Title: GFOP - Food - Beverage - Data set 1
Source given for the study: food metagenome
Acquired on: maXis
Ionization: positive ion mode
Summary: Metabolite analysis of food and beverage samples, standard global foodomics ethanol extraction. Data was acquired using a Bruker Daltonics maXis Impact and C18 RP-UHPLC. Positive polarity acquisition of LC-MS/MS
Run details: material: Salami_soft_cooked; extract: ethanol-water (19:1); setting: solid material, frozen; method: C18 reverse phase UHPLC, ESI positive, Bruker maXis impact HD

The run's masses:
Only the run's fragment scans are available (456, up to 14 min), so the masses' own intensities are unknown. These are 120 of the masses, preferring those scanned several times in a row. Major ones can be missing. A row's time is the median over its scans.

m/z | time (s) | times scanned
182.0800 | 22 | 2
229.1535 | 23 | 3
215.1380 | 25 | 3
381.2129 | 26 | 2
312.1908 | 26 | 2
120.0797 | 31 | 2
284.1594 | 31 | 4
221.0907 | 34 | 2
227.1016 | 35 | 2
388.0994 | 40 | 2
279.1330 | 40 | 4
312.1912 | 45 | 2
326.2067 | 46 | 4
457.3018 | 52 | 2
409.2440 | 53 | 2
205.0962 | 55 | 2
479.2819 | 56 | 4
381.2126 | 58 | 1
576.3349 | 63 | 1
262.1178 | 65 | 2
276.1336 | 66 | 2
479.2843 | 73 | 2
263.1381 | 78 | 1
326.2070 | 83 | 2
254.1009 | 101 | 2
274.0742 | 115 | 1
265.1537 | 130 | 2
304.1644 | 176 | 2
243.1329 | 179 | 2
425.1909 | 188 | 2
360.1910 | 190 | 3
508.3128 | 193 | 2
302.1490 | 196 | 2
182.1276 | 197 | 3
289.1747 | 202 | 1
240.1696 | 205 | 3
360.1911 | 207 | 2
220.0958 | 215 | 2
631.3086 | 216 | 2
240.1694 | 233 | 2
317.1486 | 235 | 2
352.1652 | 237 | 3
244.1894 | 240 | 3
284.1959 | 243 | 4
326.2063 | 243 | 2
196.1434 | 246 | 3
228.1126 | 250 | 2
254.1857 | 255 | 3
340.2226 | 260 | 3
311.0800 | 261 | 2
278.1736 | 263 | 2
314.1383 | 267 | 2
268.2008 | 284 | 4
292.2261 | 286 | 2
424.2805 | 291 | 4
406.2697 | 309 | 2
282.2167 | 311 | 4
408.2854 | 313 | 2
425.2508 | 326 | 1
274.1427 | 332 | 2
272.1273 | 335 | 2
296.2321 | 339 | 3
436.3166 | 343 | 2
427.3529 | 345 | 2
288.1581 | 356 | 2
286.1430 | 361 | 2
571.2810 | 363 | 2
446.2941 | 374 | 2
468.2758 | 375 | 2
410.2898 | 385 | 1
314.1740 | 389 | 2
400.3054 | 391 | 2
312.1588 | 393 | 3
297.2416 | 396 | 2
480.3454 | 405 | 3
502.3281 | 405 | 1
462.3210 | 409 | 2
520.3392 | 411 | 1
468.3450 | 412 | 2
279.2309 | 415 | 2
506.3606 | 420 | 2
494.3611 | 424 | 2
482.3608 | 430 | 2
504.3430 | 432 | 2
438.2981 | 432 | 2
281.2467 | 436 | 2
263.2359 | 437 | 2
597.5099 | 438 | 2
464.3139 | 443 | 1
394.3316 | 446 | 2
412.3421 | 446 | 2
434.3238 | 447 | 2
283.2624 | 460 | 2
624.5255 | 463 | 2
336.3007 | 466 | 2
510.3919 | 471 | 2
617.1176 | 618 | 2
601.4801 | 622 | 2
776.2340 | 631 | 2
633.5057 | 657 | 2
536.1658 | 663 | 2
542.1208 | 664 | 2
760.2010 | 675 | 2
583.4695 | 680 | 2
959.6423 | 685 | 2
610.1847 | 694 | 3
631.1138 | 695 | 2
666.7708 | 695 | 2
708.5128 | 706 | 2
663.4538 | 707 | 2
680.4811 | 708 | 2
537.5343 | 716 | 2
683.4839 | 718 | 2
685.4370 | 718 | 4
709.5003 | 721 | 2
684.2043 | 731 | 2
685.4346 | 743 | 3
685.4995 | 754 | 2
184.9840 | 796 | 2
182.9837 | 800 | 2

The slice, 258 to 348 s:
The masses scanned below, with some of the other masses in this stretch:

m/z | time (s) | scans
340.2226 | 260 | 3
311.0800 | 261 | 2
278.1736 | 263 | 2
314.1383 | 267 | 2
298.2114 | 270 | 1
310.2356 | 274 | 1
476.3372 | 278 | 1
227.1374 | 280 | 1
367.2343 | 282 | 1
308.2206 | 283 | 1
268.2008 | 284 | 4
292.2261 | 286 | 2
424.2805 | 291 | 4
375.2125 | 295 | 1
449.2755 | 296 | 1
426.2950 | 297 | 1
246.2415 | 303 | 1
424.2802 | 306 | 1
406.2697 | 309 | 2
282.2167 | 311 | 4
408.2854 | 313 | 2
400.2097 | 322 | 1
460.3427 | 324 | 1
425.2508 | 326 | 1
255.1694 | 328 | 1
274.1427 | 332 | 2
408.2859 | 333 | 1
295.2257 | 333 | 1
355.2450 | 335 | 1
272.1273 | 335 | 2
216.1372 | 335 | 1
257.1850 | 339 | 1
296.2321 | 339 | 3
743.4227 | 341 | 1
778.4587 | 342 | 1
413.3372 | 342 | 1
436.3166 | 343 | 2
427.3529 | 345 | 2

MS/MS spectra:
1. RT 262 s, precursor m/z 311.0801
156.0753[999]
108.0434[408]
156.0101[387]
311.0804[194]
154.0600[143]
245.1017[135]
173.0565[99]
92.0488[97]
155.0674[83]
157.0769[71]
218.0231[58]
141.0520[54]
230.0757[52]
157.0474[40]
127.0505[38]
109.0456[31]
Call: Likely Sulfadimethoxine, COc1cc(NS(=O)(=O)c2ccc(N)cc2)nc(OC)n1 (C12H14N4O4S, [M+H]+). Confidence 0.79.
Candidates for C12H14N4O4S [M+H]+, with the chance of each: Sulfadimethoxine, COc1cc(NS(=O)(=O)c2ccc(N)cc2)nc(OC)n1, p=0.79; sulphamoprine, COc1cc(OC)nc(NS(=O)(=O)c2ccc(N)cc2)n1, p=0.09; Sulfadoxine, COc1ncnc(NS(=O)(=O)c2ccc(N)cc2)c1OC, p=0.05; not listed, p=0.07
Fragment ions: 311.0804 = C12H15N4O4S+ (precursor); 245.1017 = C12H13N4O2+ (loss of H2O2S); 218.0231 = C6H8N3O4S+ (loss of C6H7N); 157.0474 = C7H9O4+; 156.0753 = C6H10N3O2+; 156.0101 = C6H6NO2S+; 154.0600 = C6H8N3O2+; 108.0434 = C6H6NO+; 92.0488 = C6H6N+

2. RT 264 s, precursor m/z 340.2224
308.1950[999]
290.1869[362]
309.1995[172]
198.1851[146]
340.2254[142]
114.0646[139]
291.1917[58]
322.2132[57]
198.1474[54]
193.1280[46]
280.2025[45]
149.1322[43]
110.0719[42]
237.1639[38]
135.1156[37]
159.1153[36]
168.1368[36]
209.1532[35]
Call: Tentative composition C17H30N3O4+. Confidence 0.50.
Fragment ions: 308.1950 = C16H26N3O3+ (loss of CH4O); 198.1851 = C12H24NO+; 198.1474 = C11H20NO2+; 149.1322 = C11H17+; 114.0646 = C4H8N3O+

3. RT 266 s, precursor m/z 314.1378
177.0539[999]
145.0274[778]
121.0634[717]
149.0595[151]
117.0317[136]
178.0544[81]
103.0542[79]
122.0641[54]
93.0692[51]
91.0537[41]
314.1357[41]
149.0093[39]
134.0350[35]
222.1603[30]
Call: feruloyltyramine, C18H19NO4, [M+H]+, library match (level 2). SMILES COc1cc(C=CC(=O)NCCc2ccc(O)cc2)ccc1O.
Fragment ions: 314.1357 = C18H20NO4+ (precursor); 177.0539 = C10H9O3+ feruloyl acylium; 149.0595 = C9H9O2+; 145.0274 = C9H5O2+; 121.0634 = C8H9O+; 117.0317 = C8H5O+; 103.0542 = C8H7+; 93.0692 = C7H9+; 91.0537 = C7H7+ benzyl/tropylium

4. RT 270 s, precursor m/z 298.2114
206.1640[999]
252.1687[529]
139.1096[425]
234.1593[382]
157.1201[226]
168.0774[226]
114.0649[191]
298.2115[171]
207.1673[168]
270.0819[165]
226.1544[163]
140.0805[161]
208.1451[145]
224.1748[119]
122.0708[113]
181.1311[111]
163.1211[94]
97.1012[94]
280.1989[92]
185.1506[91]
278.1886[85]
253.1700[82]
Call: Likely formula C15H27N3O3 ([M+H]+, ion C15H28N3O3+). Confidence 0.76.
Fragment ions: 298.2115 = C15H28N3O3+ (precursor); 280.1989 = C15H26N3O2+ (loss of H2O); 252.1687 = C13H22N3O2+ (loss of C2H6O); 234.1593 = C13H20N3O+; 226.1544 = C11H20N3O2+ (loss of C4H8O); 224.1748 = C12H22N3O+ (loss of C3H6O2); 206.1640 = C12H20N3+ (loss of C3H8O3); 181.1311 = C10H17N2O+; 163.1211 = C10H15N2+; 140.0805 = C6H10N3O+; 122.0708 = C6H8N3+; 114.0649 = C4H8N3O+; 97.1012 = C7H13+

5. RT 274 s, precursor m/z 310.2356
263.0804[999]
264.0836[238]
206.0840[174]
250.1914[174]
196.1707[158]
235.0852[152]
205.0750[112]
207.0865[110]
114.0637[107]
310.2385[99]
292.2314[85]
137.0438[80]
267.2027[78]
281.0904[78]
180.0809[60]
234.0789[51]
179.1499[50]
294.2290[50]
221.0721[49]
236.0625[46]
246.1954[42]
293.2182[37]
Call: The ion is C18H32NO3+. This scan alone may not settle the call. Some main peaks are unassigned, so the spectrum may be mixed.

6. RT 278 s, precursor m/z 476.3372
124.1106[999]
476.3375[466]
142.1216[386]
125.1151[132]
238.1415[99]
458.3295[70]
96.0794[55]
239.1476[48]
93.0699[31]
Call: Likely formula C28H45NO5 ([M+H]+, ion C28H46NO5+). Confidence 0.75.
Fragment ions: 476.3375 = C28H46NO5+ (precursor); 238.1415 = C13H20NO3+; 142.1216 = C8H16NO+; 124.1106 = C8H14N+; 96.0794 = C6H10N+

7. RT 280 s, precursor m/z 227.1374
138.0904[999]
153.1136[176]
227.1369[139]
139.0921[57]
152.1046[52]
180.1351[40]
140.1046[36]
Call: Ranked ion formulas (unconfirmed): C11H19N2O3+, score 0.46. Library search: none.

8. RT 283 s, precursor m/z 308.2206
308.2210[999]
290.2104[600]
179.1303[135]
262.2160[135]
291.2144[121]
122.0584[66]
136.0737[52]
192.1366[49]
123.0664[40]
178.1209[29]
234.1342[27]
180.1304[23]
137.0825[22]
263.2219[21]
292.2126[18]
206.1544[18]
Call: Likely formula C18H29NO3 ([M+H]+, ion C18H30NO3+). Confidence 0.99. Class: Pyridines and derivatives.
Fragment ions: 308.2210 = C18H30NO3+ (precursor); 290.2104 = C18H28NO2+ (loss of H2O); 262.2160 = C17H28NO+ (loss of CH2O2); 192.1366 = C12H18NO+; 178.1209 = C11H16NO+; 136.0737 = C8H10NO+; 122.0584 = C7H8NO+

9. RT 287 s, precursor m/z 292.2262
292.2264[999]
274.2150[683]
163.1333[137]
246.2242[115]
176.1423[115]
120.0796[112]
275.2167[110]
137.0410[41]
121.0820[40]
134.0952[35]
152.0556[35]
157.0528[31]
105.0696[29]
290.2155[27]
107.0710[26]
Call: Likely formula C18H29NO2 ([M+H]+, ion C18H30NO2+). Confidence 0.99.
Fragment ions: 292.2264 = C18H30NO2+ (precursor); 274.2150 = C18H28NO+ (loss of H2O); 176.1423 = C12H18N+; 134.0952 = C9H12N+; 120.0796 = C8H10N+; 105.0696 = C8H9+

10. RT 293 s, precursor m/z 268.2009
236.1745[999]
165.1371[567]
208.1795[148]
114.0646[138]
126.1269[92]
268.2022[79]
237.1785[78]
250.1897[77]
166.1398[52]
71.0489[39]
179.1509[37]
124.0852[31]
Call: Likely formula C14H25N3O2 ([M+H]+, ion C14H26N3O2+). Confidence 0.82.
Fragment ions: 268.2022 = C14H26N3O2+ (precursor); 250.1897 = C14H24N3O+ (loss of H2O); 236.1745 = C13H22N3O+ (loss of CH4O); 208.1795 = C12H22N3+ (loss of C2H4O2); 165.1371 = C10H17N2+; 126.1269 = C8H16N+; 114.0646 = C4H8N3O+

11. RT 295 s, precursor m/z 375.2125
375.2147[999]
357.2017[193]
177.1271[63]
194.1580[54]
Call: Likely formula C20H32O5 ([M+Na]+, ion C20H32NaO5+). Confidence 0.77. Class: Fatty Acyls.
Candidates for C20H32O5 [M+Na]+, with the chance of each: Prostaglandin E2, CCCCCC(O)C=CC1C(O)CC(=O)C1CC=CCCCC(=O)O, p=0.37; PGI2, CCCCCC(O)C=CC1C(O)CC2OC(=CCCCC(=O)O)CC21, p=0.10; PGD2 (LMFA03010004), CCCCCC(O)C=CC1C(=O)CC(O)C1CC=CCCCC(=O)O, p=0.05; CCCCCC1C(=O)CC(O)C1C=CC(O)CC=CCCCC(=O)O, p=0.04; not listed, p=0.44
Fragment ions: 375.2147 = C20H32NaO5+ (precursor); 357.2017 = C20H30NaO4+ (loss of H2O); 177.1271 = C12H17O+

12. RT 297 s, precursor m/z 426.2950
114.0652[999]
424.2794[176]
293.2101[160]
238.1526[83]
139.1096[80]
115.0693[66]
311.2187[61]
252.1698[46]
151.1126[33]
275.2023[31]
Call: Ranked ion formulas (unconfirmed): C22H40N3O5+, score 0.61. The first would be C22H39N3O5 as [M+H]+. Assuming C22H40N3O5+: assigned ions: 311.2187 C18H31O4+, 293.2101 C18H29O3+, 252.1698 C13H22N3O2+, 238.1526 C12H20N3O2+, 114.0652 C4H8N3O+. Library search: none.

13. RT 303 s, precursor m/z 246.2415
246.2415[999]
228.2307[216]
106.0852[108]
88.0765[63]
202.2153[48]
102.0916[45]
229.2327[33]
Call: The ion is C14H32NO2+. Confidence 1.00. Class: Fatty Acyls.
Fragment ions: 246.2415 = C14H32NO2+ (precursor); 228.2307 = C14H30NO+ (loss of H2O); 202.2153 = C12H28NO+ (loss of C2H4O)

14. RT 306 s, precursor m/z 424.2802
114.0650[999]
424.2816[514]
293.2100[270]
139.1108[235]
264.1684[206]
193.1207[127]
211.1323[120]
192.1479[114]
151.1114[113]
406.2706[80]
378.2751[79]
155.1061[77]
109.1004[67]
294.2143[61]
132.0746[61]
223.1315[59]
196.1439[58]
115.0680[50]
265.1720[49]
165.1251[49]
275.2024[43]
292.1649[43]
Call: Tentative composition C22H38N3O5+. Another ion of the same compound would help confirm this. Confidence 0.73.
Fragment ions: 424.2816 = C22H38N3O5+ (precursor); 406.2706 = C22H36N3O4+ (loss of H2O); 378.2751 = C21H36N3O3+ (loss of CH2O2); 293.2100 = C18H29O3+; 264.1684 = C14H22N3O2+; 223.1315 = C13H19O3+; 211.1323 = C12H19O3+; 196.1439 = C10H18N3O+; 193.1207 = C12H17O2+; 192.1479 = C11H18N3+; 155.1061 = C9H15O2+; 151.1114 = C10H15O+; 139.1108 = C9H15O+; 132.0746 = C4H10N3O2+; 114.0650 = C4H8N3O+; 109.1004 = C8H13+

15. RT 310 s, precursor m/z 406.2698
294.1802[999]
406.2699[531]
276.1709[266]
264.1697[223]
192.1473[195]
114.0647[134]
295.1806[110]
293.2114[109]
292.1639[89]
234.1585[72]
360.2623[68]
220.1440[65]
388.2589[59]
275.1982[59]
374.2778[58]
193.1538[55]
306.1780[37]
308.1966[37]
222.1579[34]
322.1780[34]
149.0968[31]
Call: Tentative composition C22H36N3O4+. Confidence 0.87.
Fragment ions: 406.2699 = C22H36N3O4+ (precursor); 388.2589 = C22H34N3O3+ (loss of H2O); 360.2623 = C21H34N3O2+ (loss of CH2O2); 294.1802 = C15H24N3O3+; 292.1639 = C15H22N3O3+; 275.1982 = C18H27O2+; 264.1697 = C14H22N3O2+; 234.1585 = C13H20N3O+; 220.1440 = C12H18N3O+; 193.1538 = C8H21N2O3+; 192.1473 = C11H18N3+; 114.0647 = C4H8N3O+

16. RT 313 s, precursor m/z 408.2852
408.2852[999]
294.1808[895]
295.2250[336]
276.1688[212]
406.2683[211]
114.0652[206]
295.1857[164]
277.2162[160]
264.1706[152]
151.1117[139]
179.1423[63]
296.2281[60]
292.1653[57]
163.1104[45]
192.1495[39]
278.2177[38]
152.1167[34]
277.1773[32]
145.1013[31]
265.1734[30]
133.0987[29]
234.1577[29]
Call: Ranked ion formulas (unconfirmed): C22H38N3O4+, score 0.72. The first would be C22H37N3O4 as [M+H]+. Assuming C22H38N3O4+: fragment formulas: 295.2250 C18H31O3+, 277.2162 C18H29O2+, 276.1688 C15H22N3O2+, 179.1423 C12H19O+, 163.1104 C11H15O+, 151.1117 C10H15O+, 114.0652 C4H8N3O+. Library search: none.

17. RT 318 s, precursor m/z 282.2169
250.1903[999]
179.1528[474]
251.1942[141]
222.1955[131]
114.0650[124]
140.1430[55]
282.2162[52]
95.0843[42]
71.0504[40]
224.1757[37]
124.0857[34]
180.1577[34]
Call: Likely formula C15H27N3O2 ([M+H]+, ion C15H28N3O2+). Confidence 0.82.
Fragment ions: 282.2162 = C15H28N3O2+ (precursor); 250.1903 = C14H24N3O+ (loss of CH4O); 222.1955 = C13H24N3+ (loss of C2H4O2); 179.1528 = C11H19N2+; 140.1430 = C9H18N+; 114.0650 = C4H8N3O+; 95.0843 = C7H11+

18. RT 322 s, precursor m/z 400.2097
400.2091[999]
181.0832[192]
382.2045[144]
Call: Likely formula C21H31NO5 ([M+Na]+, ion C21H31NNaO5+). Another ion of the same compound would help confirm this. Confidence 0.88.

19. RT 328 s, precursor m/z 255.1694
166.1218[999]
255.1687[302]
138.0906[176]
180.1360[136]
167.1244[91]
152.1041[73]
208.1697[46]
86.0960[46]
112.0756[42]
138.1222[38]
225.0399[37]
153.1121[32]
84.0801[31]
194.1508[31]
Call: Tentative composition C13H23N2O3+. Confidence 0.70.
Fragment ions: 255.1687 = C13H23N2O3+ (precursor); 180.1360 = C11H18NO+ (loss of C2H5NO2); 166.1218 = C10H16NO+ (loss of C3H7NO2); 138.0906 = C8H12NO+; 112.0756 = C6H10NO+; 86.0960 = C5H12N+

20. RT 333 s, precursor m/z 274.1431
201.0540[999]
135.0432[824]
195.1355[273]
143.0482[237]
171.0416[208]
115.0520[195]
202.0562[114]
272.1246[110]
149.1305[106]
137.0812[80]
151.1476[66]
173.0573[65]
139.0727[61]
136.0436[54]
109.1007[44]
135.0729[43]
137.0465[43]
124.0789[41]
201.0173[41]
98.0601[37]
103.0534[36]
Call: [M+H]+ of C16H19NO3. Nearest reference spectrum Piperlonguminine, CC(C)CNC(=O)C=CC=Cc1ccc2c(c1)OCO2; the fit is partial, so an isomer is as likely.
Fragment ions: 201.0540 = C12H9O3+ (loss of C4H11N); 173.0573 = C11H9O2+; 171.0416 = C11H7O2+; 143.0482 = C10H7O+; 135.0432 = C8H7O2+; 103.0534 = C8H7+

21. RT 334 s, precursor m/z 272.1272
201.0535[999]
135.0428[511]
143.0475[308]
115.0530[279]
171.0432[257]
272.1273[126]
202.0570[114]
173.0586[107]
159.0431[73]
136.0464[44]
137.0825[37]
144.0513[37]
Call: Neutral formula C16H17NO3 ([M+H]+); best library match Piperyline, SMILES O=C(C=CC=Cc1ccc2c(c1)OCO2)N1CCCC1.
Fragment ions: 272.1273 = C16H18NO3+ (precursor); 201.0535 = C12H9O3+ (loss of C4H9N); 173.0586 = C11H9O2+ (loss of C5H9NO); 171.0432 = C11H7O2+; 159.0431 = C10H7O2+; 143.0475 = C10H7O+; 135.0428 = C8H7O2+; 115.0530 = C9H7+

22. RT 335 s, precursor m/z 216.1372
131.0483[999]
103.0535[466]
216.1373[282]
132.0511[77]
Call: The ion is C14H18NO+. Confidence 1.00. Class: Cinnamic acids and derivatives.
Fragment ions: 216.1373 = C14H18NO+ (precursor); 131.0483 = C9H7O+ (loss of C5H11N); 103.0535 = C8H7+

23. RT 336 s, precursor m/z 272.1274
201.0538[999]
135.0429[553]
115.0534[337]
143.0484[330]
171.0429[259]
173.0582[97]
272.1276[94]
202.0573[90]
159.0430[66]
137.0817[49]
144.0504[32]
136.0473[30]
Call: [M+H]+ of Piperyline (C16H17NO3); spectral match. O=C(C=CC=Cc1ccc2c(c1)OCO2)N1CCCC1.
Fragment ions: 272.1276 = C16H18NO3+ (precursor); 201.0538 = C12H9O3+ (loss of C4H9N); 173.0582 = C11H9O2+ (loss of C5H9NO); 171.0429 = C11H7O2+; 159.0430 = C10H7O2+; 143.0484 = C10H7O+; 135.0429 = C8H7O2+; 115.0534 = C9H7+

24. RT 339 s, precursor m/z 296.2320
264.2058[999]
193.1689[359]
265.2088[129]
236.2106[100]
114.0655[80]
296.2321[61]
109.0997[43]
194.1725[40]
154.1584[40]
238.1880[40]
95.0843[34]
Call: Neutral losses: CH4O to 264.2058. Ranked ion formulas (unconfirmed): C16H30N3O2+, score 0.25. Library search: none.

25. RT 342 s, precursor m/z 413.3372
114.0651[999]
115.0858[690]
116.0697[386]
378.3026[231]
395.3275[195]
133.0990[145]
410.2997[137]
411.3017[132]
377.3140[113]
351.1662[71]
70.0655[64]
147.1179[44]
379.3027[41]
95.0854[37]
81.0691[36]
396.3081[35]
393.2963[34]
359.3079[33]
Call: Likely formula C23H44N2O4 ([M+H]+, ion C23H45N2O4+).

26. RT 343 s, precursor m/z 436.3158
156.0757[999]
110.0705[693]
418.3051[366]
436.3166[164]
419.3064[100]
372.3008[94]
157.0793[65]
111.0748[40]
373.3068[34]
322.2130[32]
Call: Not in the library, but it fragments like FA 18:2 amide of histidine offset by +18.0106 = +H2O. That gives C24H42N3O4+. Suggests water added: a hydrated form, or a less dehydrated ion of the same compound. Treat the relationship as a lead only.
Fragment ions: 436.3166 = C24H42N3O4+ (precursor); 418.3051 = C24H40N3O3+ (loss of H2O); 372.3008 = C23H38N3O+ (loss of CH2O2 + H2O); 156.0757 = C6H10N3O2+; 110.0705 = C5H8N3+

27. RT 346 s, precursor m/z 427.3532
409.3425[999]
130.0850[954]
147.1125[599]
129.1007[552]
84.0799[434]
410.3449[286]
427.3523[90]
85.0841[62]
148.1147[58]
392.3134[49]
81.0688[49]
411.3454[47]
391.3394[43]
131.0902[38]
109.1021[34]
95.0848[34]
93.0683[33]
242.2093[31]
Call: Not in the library, but it fragments like 3-hydroxytetradecanoyl lysine (CCCCCCCCCCCC(O)CC(=O)NC(CCCCN)C(=O)O) offset by +54.0470 = +C4H6. Formula C24H46N2O4, [M+H]+. The link is tentative.
Fragment ions: 427.3523 = C24H47N2O4+ (precursor); 409.3425 = C24H45N2O3+ (loss of H2O); 392.3134 = C24H42NO3+ (loss of H2O + NH3); 147.1125 = C6H15N2O2+; 130.0850 = C6H12NO2+; 129.1007 = C6H13N2O+; 95.0848 = C7H11+; 93.0683 = C7H9+; 84.0799 = C5H10N+; 81.0688 = C6H9+

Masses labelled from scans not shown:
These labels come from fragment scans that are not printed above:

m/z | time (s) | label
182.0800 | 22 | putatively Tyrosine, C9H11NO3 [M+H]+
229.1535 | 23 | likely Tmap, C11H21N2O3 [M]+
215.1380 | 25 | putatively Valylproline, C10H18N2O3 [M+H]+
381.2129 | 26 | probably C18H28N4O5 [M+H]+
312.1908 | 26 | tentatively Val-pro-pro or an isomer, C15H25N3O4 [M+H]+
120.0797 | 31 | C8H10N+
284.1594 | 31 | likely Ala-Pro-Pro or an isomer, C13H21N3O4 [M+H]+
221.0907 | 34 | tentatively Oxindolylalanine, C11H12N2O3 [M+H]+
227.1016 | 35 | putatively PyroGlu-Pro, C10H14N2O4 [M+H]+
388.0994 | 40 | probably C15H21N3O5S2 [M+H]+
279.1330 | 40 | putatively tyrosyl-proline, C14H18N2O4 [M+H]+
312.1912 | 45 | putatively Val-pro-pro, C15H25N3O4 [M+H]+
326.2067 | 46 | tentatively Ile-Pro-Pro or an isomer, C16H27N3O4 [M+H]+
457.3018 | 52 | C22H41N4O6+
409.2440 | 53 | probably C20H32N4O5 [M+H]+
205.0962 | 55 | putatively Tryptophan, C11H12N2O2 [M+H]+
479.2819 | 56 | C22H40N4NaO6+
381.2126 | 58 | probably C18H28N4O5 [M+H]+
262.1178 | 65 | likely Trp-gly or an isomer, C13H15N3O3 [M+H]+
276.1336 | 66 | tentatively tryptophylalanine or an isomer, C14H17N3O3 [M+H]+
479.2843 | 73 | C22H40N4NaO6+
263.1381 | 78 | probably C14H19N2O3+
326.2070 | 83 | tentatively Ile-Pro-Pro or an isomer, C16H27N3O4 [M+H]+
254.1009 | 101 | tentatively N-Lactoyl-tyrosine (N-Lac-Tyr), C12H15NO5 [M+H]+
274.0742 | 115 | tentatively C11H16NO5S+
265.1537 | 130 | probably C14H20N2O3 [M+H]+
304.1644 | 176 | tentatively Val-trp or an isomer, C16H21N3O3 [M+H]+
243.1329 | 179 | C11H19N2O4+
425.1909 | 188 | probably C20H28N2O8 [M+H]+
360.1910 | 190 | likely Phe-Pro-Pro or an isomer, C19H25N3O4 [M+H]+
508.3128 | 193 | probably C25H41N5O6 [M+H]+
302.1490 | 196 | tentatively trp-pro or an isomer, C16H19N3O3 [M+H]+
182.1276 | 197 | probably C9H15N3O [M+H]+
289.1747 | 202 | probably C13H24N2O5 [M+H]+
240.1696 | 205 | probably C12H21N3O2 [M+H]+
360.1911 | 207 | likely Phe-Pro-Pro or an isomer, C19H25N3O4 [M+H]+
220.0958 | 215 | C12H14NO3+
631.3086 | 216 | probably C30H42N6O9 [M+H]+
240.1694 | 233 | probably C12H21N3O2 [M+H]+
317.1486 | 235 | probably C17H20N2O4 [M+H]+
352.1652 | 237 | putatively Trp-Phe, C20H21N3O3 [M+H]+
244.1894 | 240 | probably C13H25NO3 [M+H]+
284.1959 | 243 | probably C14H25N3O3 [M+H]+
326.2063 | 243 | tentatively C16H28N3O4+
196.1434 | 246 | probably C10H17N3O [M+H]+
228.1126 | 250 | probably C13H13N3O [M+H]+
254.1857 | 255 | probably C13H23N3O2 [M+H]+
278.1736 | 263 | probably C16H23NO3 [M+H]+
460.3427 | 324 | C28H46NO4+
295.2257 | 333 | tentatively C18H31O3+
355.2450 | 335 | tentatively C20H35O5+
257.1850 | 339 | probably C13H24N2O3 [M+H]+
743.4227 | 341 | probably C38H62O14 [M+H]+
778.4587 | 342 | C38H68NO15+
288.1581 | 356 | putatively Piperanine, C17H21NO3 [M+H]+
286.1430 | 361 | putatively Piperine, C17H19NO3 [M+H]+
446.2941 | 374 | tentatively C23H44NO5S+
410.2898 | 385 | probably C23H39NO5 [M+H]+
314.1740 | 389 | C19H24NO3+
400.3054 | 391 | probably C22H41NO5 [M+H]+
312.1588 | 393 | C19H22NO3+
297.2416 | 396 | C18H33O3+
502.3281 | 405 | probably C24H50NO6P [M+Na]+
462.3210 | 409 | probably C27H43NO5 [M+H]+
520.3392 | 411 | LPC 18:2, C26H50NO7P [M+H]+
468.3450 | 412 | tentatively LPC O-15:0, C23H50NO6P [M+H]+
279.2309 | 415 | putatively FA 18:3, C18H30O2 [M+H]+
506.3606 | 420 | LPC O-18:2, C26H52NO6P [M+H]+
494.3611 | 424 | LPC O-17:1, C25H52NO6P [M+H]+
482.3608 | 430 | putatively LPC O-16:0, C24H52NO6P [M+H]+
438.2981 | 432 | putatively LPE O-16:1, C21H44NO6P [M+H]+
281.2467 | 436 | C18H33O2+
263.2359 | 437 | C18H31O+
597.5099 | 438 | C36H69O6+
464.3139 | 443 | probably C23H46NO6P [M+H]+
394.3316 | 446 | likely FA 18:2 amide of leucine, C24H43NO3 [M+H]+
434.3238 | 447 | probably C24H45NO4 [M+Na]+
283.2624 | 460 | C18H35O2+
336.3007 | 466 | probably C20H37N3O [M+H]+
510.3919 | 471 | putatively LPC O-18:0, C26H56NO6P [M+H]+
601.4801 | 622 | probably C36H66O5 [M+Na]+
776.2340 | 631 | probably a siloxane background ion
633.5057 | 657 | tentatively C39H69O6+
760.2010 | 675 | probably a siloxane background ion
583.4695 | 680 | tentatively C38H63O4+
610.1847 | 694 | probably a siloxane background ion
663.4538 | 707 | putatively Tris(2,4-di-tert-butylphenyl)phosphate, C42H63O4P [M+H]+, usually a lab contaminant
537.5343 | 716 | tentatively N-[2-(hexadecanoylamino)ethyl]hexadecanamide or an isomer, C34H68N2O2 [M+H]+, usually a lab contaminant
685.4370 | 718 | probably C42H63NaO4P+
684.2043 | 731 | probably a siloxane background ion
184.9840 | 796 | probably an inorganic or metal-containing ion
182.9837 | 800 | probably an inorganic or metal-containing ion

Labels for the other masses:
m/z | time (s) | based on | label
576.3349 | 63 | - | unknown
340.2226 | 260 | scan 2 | tentatively C17H30N3O4+
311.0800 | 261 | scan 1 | likely Sulfadimethoxine, C12H14N4O4S [M+H]+, often an added standard
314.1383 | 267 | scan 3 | putatively feruloyltyramine, C18H19NO4 [M+H]+
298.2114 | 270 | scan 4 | probably C15H27N3O3 [M+H]+
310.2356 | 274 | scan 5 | probably C18H32NO3+ (the spectrum may be mixed)
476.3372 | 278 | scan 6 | probably C28H45NO5 [M+H]+
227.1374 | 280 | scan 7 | unknown
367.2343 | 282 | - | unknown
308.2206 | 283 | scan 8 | probably C18H29NO3 [M+H]+
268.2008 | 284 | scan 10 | probably C14H25N3O2 [M+H]+
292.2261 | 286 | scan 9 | probably C18H29NO2 [M+H]+
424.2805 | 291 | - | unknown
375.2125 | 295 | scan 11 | probably C20H32O5 [M+Na]+
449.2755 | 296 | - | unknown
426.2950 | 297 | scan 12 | unknown
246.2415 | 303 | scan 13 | C14H32NO2+
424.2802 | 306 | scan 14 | tentatively C22H38N3O5+
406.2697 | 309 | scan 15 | tentatively C22H36N3O4+
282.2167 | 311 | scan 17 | probably C15H27N3O2 [M+H]+
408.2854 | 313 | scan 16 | unknown
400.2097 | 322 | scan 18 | probably C21H31NO5 [M+Na]+
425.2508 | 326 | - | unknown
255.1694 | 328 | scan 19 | tentatively C13H23N2O3+
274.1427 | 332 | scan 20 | tentatively Piperlonguminine or an isomer, C16H19NO3 [M+H]+
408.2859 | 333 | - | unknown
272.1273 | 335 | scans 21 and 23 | putatively Piperyline, C16H17NO3 [M+H]+
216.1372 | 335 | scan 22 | C14H18NO+
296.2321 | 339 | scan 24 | unknown
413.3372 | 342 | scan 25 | probably C23H44N2O4 [M+H]+
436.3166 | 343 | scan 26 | C24H42N3O4+
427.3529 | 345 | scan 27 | probably C24H46N2O4 [M+H]+
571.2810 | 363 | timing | probably [2M+H]+ of the molecule that gives 286.1430 (putatively Piperine)
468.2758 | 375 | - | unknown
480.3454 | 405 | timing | probably [M+H]+ of the molecule that gives 502.3281 (C24H50NO6P)
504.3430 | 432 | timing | probably [M+Na]+ of the molecule that gives 482.3608 (putatively LPC O-16:0)
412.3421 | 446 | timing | probably [M+H]+ of the molecule that gives 434.3238 (C24H45NO4)
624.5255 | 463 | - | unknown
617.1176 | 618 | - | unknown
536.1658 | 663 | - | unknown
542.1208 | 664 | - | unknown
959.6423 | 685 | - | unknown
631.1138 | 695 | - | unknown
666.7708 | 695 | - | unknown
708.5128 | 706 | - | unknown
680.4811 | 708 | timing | probably [M+NH4]+ of the molecule that gives 663.4538 (putatively Tris(2,4-di-tert-butylphenyl)phosphate), usually a lab contaminant
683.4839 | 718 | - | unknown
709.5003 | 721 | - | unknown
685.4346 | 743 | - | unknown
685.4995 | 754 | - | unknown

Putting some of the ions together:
- At 361 s, 2 masses probably come from one molecule, putatively Piperine (C17H19NO3): 286.1430 [M+H]+ and 571.2810 [2M+H]+.
- At 405 s, 2 masses probably come from one molecule, C24H50NO6P: 502.3281 [M+Na]+ and 480.3454 [M+H]+.
- At 430 s, 2 masses probably come from one molecule, putatively LPC O-16:0 (C24H52NO6P): 482.3608 [M+H]+ and 504.3430 [M+Na]+.
- At 447 s, 2 masses probably come from one molecule, C24H45NO4: 434.3238 [M+Na]+ and 412.3421 [M+H]+.
- At 707 s, 2 masses probably come from one molecule, putatively Tris(2,4-di-tert-butylphenyl)phosphate (C42H63O4P), usually a lab contaminant: 663.4538 [M+H]+ and 680.4811 [M+NH4]+.